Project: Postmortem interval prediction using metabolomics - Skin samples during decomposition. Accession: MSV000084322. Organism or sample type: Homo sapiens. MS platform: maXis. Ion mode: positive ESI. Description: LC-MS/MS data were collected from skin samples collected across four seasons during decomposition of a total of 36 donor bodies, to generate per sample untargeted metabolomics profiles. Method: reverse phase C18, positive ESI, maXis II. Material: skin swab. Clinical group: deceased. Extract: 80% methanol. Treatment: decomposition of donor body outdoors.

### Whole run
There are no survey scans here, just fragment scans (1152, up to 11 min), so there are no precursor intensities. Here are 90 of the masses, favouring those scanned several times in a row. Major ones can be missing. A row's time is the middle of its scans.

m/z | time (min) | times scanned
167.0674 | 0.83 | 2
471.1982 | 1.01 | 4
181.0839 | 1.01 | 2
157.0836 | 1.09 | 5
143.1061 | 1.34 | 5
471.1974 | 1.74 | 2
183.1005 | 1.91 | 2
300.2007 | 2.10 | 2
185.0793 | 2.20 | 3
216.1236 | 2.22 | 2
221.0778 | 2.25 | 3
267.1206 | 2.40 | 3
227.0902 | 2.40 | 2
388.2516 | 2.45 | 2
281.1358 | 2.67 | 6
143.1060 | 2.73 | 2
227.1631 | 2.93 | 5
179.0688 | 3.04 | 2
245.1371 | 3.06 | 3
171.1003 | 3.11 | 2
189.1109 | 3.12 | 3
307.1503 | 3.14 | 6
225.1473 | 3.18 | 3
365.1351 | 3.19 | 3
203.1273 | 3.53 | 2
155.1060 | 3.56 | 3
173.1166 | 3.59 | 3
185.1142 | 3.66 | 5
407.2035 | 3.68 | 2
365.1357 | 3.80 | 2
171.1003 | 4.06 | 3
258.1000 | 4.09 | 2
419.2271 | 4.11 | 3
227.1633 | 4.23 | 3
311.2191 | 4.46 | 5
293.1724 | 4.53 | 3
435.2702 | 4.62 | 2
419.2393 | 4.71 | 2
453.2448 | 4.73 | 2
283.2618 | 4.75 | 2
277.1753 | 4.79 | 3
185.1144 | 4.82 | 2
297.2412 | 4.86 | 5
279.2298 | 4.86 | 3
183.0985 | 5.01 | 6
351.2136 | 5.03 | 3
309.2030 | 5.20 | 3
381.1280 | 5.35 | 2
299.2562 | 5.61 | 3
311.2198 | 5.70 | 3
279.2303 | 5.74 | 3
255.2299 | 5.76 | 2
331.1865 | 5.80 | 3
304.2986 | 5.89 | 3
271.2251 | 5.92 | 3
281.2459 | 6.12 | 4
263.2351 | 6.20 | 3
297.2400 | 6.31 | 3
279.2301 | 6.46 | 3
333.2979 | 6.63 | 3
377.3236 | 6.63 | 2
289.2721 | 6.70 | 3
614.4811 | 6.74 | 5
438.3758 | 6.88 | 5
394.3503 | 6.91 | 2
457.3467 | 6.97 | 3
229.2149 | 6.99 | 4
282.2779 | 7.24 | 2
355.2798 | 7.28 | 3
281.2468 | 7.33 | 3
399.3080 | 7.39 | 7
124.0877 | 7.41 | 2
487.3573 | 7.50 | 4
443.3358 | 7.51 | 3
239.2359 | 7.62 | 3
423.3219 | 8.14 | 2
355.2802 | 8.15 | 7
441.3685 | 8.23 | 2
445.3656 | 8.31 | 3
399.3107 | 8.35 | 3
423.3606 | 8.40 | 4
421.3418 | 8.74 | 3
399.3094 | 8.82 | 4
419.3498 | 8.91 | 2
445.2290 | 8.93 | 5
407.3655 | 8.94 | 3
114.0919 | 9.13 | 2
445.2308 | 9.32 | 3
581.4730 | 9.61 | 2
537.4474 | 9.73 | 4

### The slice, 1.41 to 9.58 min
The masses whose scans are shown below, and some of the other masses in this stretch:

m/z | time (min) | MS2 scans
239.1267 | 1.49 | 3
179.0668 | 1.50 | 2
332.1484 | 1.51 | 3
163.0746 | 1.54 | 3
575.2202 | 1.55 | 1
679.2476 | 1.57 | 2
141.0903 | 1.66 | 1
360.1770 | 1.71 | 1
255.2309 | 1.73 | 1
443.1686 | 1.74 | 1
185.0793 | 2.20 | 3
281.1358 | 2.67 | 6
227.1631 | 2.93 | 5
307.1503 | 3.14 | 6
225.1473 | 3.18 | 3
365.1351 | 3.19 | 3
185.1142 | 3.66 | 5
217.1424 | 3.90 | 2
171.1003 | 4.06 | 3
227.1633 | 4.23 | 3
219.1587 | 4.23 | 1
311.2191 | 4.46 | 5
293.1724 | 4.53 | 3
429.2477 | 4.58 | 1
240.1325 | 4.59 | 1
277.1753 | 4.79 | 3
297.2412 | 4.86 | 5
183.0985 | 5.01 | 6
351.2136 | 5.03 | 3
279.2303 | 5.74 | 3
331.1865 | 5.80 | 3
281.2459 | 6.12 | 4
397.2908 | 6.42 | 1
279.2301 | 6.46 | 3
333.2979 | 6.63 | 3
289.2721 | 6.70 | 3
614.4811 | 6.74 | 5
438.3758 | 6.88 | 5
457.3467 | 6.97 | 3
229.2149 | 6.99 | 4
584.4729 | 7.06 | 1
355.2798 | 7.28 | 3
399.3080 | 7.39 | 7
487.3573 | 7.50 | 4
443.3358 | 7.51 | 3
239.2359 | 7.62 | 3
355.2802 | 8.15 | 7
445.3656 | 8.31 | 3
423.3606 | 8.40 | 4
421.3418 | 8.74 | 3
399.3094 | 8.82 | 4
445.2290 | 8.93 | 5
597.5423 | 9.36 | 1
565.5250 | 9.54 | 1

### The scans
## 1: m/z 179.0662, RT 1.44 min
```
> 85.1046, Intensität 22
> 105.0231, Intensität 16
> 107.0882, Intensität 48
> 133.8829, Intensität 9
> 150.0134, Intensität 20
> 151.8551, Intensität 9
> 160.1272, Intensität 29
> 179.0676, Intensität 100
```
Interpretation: Ion formula probably C8H12NaO3+. This ion alone may not settle the call.

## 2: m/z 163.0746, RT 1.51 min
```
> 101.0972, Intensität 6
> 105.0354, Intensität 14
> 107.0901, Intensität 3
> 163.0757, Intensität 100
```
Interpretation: Ion formula probably C10H11O2+. Possibly formed in the source.

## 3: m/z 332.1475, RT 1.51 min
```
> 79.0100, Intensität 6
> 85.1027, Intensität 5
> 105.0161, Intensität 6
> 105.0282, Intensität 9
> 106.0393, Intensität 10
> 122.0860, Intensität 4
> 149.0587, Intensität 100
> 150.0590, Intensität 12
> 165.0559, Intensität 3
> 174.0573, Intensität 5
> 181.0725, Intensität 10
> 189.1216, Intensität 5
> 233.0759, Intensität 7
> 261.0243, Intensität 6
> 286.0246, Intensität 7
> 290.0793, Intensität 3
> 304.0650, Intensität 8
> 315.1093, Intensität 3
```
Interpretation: [M+NH4]+ of C18H18O5; a weak lead is Diethylene glycol dibenzoate, O=C(OCCOCCOC(=O)c1ccccc1)c1ccccc1 or something close to it. Estimated probability 0.53.
Annotated peaks: 85.1027 C6H13+ | 149.0587 C9H9O2+ (C9H13NO3 lost)
Candidates for C18H18O5 [M+NH4]+, with the chance of each: Diethylene glycol dibenzoate, O=C(OCCOCCOC(=O)c1ccccc1)c1ccccc1: 0.27 | other: 0.73

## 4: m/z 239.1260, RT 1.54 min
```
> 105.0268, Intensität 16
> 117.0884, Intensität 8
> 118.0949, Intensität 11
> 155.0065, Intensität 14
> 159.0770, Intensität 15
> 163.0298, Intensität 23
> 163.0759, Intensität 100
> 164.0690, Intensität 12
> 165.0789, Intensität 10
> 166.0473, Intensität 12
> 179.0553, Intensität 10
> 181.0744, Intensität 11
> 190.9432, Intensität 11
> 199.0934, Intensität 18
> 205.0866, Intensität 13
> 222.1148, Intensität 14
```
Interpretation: Composition C13H19O4+; not identified further. This scan alone may not settle the call. Much of the strong signal is not assigned to this ion.

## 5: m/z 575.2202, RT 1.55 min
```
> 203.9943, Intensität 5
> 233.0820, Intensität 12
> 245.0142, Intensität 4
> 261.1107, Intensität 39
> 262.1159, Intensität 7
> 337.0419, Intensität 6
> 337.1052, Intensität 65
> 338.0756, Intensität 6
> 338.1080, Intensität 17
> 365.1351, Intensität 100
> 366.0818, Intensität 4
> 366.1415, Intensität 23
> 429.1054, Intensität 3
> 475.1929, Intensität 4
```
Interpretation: Likely formula C31H36O9 ([M+Na]+, ion C31H36NaO9+). Estimated probability 0.77.
Annotated peaks: 233.0820 C13H13O4+

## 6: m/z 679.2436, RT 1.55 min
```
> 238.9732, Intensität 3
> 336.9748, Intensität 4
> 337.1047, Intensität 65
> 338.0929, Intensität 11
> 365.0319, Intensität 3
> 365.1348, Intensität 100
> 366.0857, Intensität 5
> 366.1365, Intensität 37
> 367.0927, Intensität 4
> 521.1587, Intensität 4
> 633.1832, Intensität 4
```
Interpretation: Ion formula probably C35H35N8O5S+. This scan alone may not settle the call. Estimated probability 0.62.
Candidates for C35H34N8O5S [M+H]+, with the chance of each: [C-]#[N+]C(=Cc1cc2c(s1)-c1ccc(N(C)CCOC(=O)NCc3ccc(COc4nc(N)nc5nc[nH]c45)cc3)cc1C2(C)C)C(=O)OC: 0.19 | COC(=O)C(C#N)=Cc1cc2c(s1)-c1ccc(N(C)CCOC(=O)NCc3ccc(COc4nc(N)nc5nc[nH]c45)cc3)cc1C2(C)C: 0.06 | other: 0.75

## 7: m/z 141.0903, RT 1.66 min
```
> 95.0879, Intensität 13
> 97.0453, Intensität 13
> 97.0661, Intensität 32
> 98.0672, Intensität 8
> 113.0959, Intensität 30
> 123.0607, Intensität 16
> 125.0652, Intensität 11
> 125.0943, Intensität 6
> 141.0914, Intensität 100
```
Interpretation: Likely formula C8H12O2 ([M+H]+, ion C8H13O2+).

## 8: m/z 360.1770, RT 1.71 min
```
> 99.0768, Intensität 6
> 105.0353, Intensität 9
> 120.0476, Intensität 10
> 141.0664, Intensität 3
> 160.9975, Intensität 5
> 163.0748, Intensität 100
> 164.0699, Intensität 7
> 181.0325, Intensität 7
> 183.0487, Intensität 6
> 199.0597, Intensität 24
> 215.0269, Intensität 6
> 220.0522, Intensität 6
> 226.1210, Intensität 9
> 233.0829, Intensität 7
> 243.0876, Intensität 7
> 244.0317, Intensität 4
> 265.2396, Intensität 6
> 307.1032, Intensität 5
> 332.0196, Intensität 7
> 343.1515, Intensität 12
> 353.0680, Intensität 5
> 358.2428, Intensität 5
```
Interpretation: Ion formula probably C20H26NO5+. This scan alone may not settle the call. Estimated probability 0.78.
Annotated peaks: 105.0353 C7H5O+ | 163.0748 C10H11O2+ (C10H15NO3 lost) | 164.0699 C9H10NO2+ (C11H16O3 lost) | 199.0597 C9H11O5+ (C11H15N lost) | 226.1210 C15H16NO+ (C5H10O4 lost) | 233.0829 C13H13O4+ (C7H13NO lost) | 343.1515 C20H23O5+ (NH3 lost)

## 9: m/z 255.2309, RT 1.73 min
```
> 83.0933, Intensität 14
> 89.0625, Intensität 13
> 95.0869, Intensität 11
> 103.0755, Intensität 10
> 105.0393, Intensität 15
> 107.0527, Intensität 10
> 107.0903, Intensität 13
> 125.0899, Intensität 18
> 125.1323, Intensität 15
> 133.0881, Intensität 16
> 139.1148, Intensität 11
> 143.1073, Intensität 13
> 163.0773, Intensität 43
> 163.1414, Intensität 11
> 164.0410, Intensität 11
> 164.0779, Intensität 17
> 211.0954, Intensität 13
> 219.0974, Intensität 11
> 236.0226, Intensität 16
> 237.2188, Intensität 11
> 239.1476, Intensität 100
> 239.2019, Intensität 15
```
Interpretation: Ion formula probably C16H31O2+. Much of the strong signal is not assigned to this ion.

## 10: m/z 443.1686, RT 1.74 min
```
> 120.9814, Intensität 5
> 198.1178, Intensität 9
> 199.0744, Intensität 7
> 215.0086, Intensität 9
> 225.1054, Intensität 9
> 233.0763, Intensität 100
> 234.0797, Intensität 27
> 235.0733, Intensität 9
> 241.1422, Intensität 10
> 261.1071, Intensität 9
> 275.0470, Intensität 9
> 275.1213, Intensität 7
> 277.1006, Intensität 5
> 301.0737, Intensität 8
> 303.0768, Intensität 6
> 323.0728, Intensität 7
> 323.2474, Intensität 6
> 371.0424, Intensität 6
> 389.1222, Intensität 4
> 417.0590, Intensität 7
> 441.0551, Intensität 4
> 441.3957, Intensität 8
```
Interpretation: Composition C22H28NaO8+; not identified further. This scan alone may not settle the call. Estimated probability 0.94.
Annotated peaks: 233.0763 C11H14NaO4+ | 261.1071 C13H18NaO4+ (C9H10O4 lost) | 301.0737 C16H13O6+

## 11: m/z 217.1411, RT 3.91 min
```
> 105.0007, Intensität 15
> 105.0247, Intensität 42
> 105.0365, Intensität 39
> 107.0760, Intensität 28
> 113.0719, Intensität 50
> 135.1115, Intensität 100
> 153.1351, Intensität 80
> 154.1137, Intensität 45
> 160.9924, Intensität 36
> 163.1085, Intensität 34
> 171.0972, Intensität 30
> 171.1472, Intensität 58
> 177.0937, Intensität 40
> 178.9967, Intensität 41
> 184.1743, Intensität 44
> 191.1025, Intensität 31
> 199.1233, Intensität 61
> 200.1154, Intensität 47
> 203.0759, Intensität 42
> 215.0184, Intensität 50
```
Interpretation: Ion formula probably C11H21O4+. This scan alone may not settle the call.

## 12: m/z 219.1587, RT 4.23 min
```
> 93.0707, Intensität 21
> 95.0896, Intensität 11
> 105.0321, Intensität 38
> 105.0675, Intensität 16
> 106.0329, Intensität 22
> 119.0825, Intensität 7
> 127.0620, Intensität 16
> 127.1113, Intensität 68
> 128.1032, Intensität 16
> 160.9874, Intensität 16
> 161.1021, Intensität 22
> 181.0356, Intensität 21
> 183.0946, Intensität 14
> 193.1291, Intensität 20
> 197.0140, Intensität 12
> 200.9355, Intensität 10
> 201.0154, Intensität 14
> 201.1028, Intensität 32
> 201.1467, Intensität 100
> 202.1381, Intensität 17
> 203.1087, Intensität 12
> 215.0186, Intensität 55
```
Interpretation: Tentatively the lipid MG 8:0 (C11H22O4, [M+H]+).

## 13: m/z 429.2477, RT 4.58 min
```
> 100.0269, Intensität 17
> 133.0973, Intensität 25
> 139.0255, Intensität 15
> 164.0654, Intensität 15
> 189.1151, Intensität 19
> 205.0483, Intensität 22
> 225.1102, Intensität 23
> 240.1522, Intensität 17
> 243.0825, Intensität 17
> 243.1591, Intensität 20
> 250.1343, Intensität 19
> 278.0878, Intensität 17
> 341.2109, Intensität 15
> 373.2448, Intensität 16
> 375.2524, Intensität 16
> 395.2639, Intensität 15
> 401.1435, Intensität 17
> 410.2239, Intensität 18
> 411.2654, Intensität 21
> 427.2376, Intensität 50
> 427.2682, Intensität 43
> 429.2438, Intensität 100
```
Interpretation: Ion formula probably C22H37O8+. This ion alone may not settle the call. Much of the strong signal is not assigned to this ion.

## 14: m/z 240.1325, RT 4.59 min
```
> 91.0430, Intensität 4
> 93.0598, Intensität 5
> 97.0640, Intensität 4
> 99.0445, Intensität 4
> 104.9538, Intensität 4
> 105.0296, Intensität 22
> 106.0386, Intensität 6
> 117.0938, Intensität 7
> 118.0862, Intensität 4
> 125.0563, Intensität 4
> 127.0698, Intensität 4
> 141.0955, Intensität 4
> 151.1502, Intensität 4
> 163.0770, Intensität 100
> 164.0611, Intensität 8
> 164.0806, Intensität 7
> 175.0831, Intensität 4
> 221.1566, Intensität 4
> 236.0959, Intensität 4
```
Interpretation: Likely formula C13H18O4 ([M+H]+, ion C13H19O4+). The selected precursor is its M+1 isotope peak. Estimated probability 0.75.

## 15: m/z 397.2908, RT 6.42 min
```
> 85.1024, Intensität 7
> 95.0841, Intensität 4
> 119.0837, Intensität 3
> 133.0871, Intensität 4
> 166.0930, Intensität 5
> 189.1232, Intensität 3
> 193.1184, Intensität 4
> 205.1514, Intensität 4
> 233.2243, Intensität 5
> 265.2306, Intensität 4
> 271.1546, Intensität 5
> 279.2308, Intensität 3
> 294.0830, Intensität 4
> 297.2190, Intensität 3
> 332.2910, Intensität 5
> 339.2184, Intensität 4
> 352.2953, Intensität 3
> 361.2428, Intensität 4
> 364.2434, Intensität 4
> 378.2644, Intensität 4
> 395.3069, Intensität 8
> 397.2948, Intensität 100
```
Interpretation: By mass alone: 85.1024 C6H13+. No confident formula. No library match.

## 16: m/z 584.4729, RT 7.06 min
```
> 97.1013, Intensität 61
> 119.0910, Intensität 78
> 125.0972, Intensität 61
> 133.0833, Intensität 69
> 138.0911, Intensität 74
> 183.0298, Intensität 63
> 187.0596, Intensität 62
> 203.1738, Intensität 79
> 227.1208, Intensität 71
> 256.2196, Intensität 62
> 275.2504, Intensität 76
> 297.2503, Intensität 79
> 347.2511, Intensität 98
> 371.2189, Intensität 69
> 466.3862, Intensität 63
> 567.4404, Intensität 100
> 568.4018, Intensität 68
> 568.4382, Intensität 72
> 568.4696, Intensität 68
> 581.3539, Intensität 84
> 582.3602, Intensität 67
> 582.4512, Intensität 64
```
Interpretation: Ion formula probably C30H66NO9+. This spectrum alone may not be enough to confirm it.

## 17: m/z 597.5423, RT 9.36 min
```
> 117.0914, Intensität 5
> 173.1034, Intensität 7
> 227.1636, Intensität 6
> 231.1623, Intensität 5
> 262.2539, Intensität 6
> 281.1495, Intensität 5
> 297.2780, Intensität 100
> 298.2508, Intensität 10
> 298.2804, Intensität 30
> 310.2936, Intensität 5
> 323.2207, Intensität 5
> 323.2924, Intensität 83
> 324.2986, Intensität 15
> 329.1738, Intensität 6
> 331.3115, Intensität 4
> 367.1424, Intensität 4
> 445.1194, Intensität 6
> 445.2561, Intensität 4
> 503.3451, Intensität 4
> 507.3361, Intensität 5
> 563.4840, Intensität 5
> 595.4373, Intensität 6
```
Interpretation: Ion formula probably C37H73O5+. Estimated probability 0.61.
Annotated peaks: 117.0914 C6H13O2+ | 227.1636 C13H23O3+ | 297.2780 C19H37O2+ | 323.2924 C21H39O2+

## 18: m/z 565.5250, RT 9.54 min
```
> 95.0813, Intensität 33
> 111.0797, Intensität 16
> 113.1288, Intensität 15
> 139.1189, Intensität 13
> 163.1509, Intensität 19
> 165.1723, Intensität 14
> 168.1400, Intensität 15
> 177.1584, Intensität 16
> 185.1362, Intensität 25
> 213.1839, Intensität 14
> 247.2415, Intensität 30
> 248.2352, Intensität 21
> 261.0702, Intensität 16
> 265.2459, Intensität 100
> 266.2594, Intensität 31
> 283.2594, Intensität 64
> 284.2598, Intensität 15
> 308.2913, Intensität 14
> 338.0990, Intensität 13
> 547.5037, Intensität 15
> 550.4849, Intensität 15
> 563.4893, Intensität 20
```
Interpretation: By mass alone: 168.1400 C10H18NO+. No confident formula. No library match.

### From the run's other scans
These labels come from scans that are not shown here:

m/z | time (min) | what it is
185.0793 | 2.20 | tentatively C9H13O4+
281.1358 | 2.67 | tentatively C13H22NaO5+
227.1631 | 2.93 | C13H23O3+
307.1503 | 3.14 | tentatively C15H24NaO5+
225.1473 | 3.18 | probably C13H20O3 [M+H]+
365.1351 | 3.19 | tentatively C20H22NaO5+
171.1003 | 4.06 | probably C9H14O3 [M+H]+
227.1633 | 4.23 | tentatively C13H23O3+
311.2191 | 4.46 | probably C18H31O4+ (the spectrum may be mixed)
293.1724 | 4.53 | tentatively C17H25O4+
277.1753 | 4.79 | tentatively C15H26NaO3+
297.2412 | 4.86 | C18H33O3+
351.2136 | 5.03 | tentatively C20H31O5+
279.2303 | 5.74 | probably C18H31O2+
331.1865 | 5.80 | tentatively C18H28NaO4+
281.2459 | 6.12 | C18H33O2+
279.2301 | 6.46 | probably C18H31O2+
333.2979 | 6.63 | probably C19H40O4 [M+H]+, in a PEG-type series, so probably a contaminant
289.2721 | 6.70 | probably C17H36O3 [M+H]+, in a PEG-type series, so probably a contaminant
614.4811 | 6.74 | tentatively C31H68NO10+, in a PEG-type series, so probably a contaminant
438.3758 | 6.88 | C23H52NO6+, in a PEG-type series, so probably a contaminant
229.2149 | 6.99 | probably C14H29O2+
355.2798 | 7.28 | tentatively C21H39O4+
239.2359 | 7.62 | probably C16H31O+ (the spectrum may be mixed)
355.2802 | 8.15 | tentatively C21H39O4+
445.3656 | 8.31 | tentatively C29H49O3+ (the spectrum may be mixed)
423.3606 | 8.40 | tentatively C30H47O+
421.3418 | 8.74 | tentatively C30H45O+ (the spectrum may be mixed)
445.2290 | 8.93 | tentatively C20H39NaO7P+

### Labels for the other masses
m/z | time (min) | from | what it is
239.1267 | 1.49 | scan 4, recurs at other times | probably C13H19O4+ (the spectrum may be mixed) (perhaps background, or a peak's tail)
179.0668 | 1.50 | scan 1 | tentatively C8H12NaO3+
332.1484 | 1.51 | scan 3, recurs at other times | tentatively Diethylene glycol dibenzoate or an isomer, C18H18O5 [M+NH4]+, usually a lab contaminant (perhaps background, or a peak's tail)
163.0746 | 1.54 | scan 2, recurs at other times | tentatively C10H11O2+ (perhaps background, or a peak's tail)
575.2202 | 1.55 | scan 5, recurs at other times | probably C31H36O9 [M+Na]+ (perhaps background, or a peak's tail)
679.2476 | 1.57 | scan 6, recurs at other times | tentatively C35H35N8O5S+ (perhaps background, or a peak's tail)
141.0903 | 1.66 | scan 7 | probably C8H12O2 [M+H]+
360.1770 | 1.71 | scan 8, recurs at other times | tentatively C20H26NO5+ (perhaps background, or a peak's tail)
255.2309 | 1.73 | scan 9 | tentatively C16H31O2+ (the spectrum may be mixed)
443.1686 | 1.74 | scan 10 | probably C22H28NaO8+
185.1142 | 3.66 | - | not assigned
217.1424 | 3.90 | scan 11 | tentatively C11H21O4+
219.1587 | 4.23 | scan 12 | tentatively MG 8:0, C11H22O4 [M+H]+
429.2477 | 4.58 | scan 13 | tentatively C22H37O8+ (the spectrum may be mixed)
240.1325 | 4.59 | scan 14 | perhaps an isotope peak of C13H19O4+
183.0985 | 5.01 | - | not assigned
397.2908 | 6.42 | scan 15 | not assigned
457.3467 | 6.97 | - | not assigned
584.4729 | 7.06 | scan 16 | tentatively C30H66NO9+
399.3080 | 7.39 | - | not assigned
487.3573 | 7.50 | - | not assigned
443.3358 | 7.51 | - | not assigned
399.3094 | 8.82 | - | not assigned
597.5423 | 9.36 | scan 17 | tentatively C37H73O5+
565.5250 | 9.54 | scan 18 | not assigned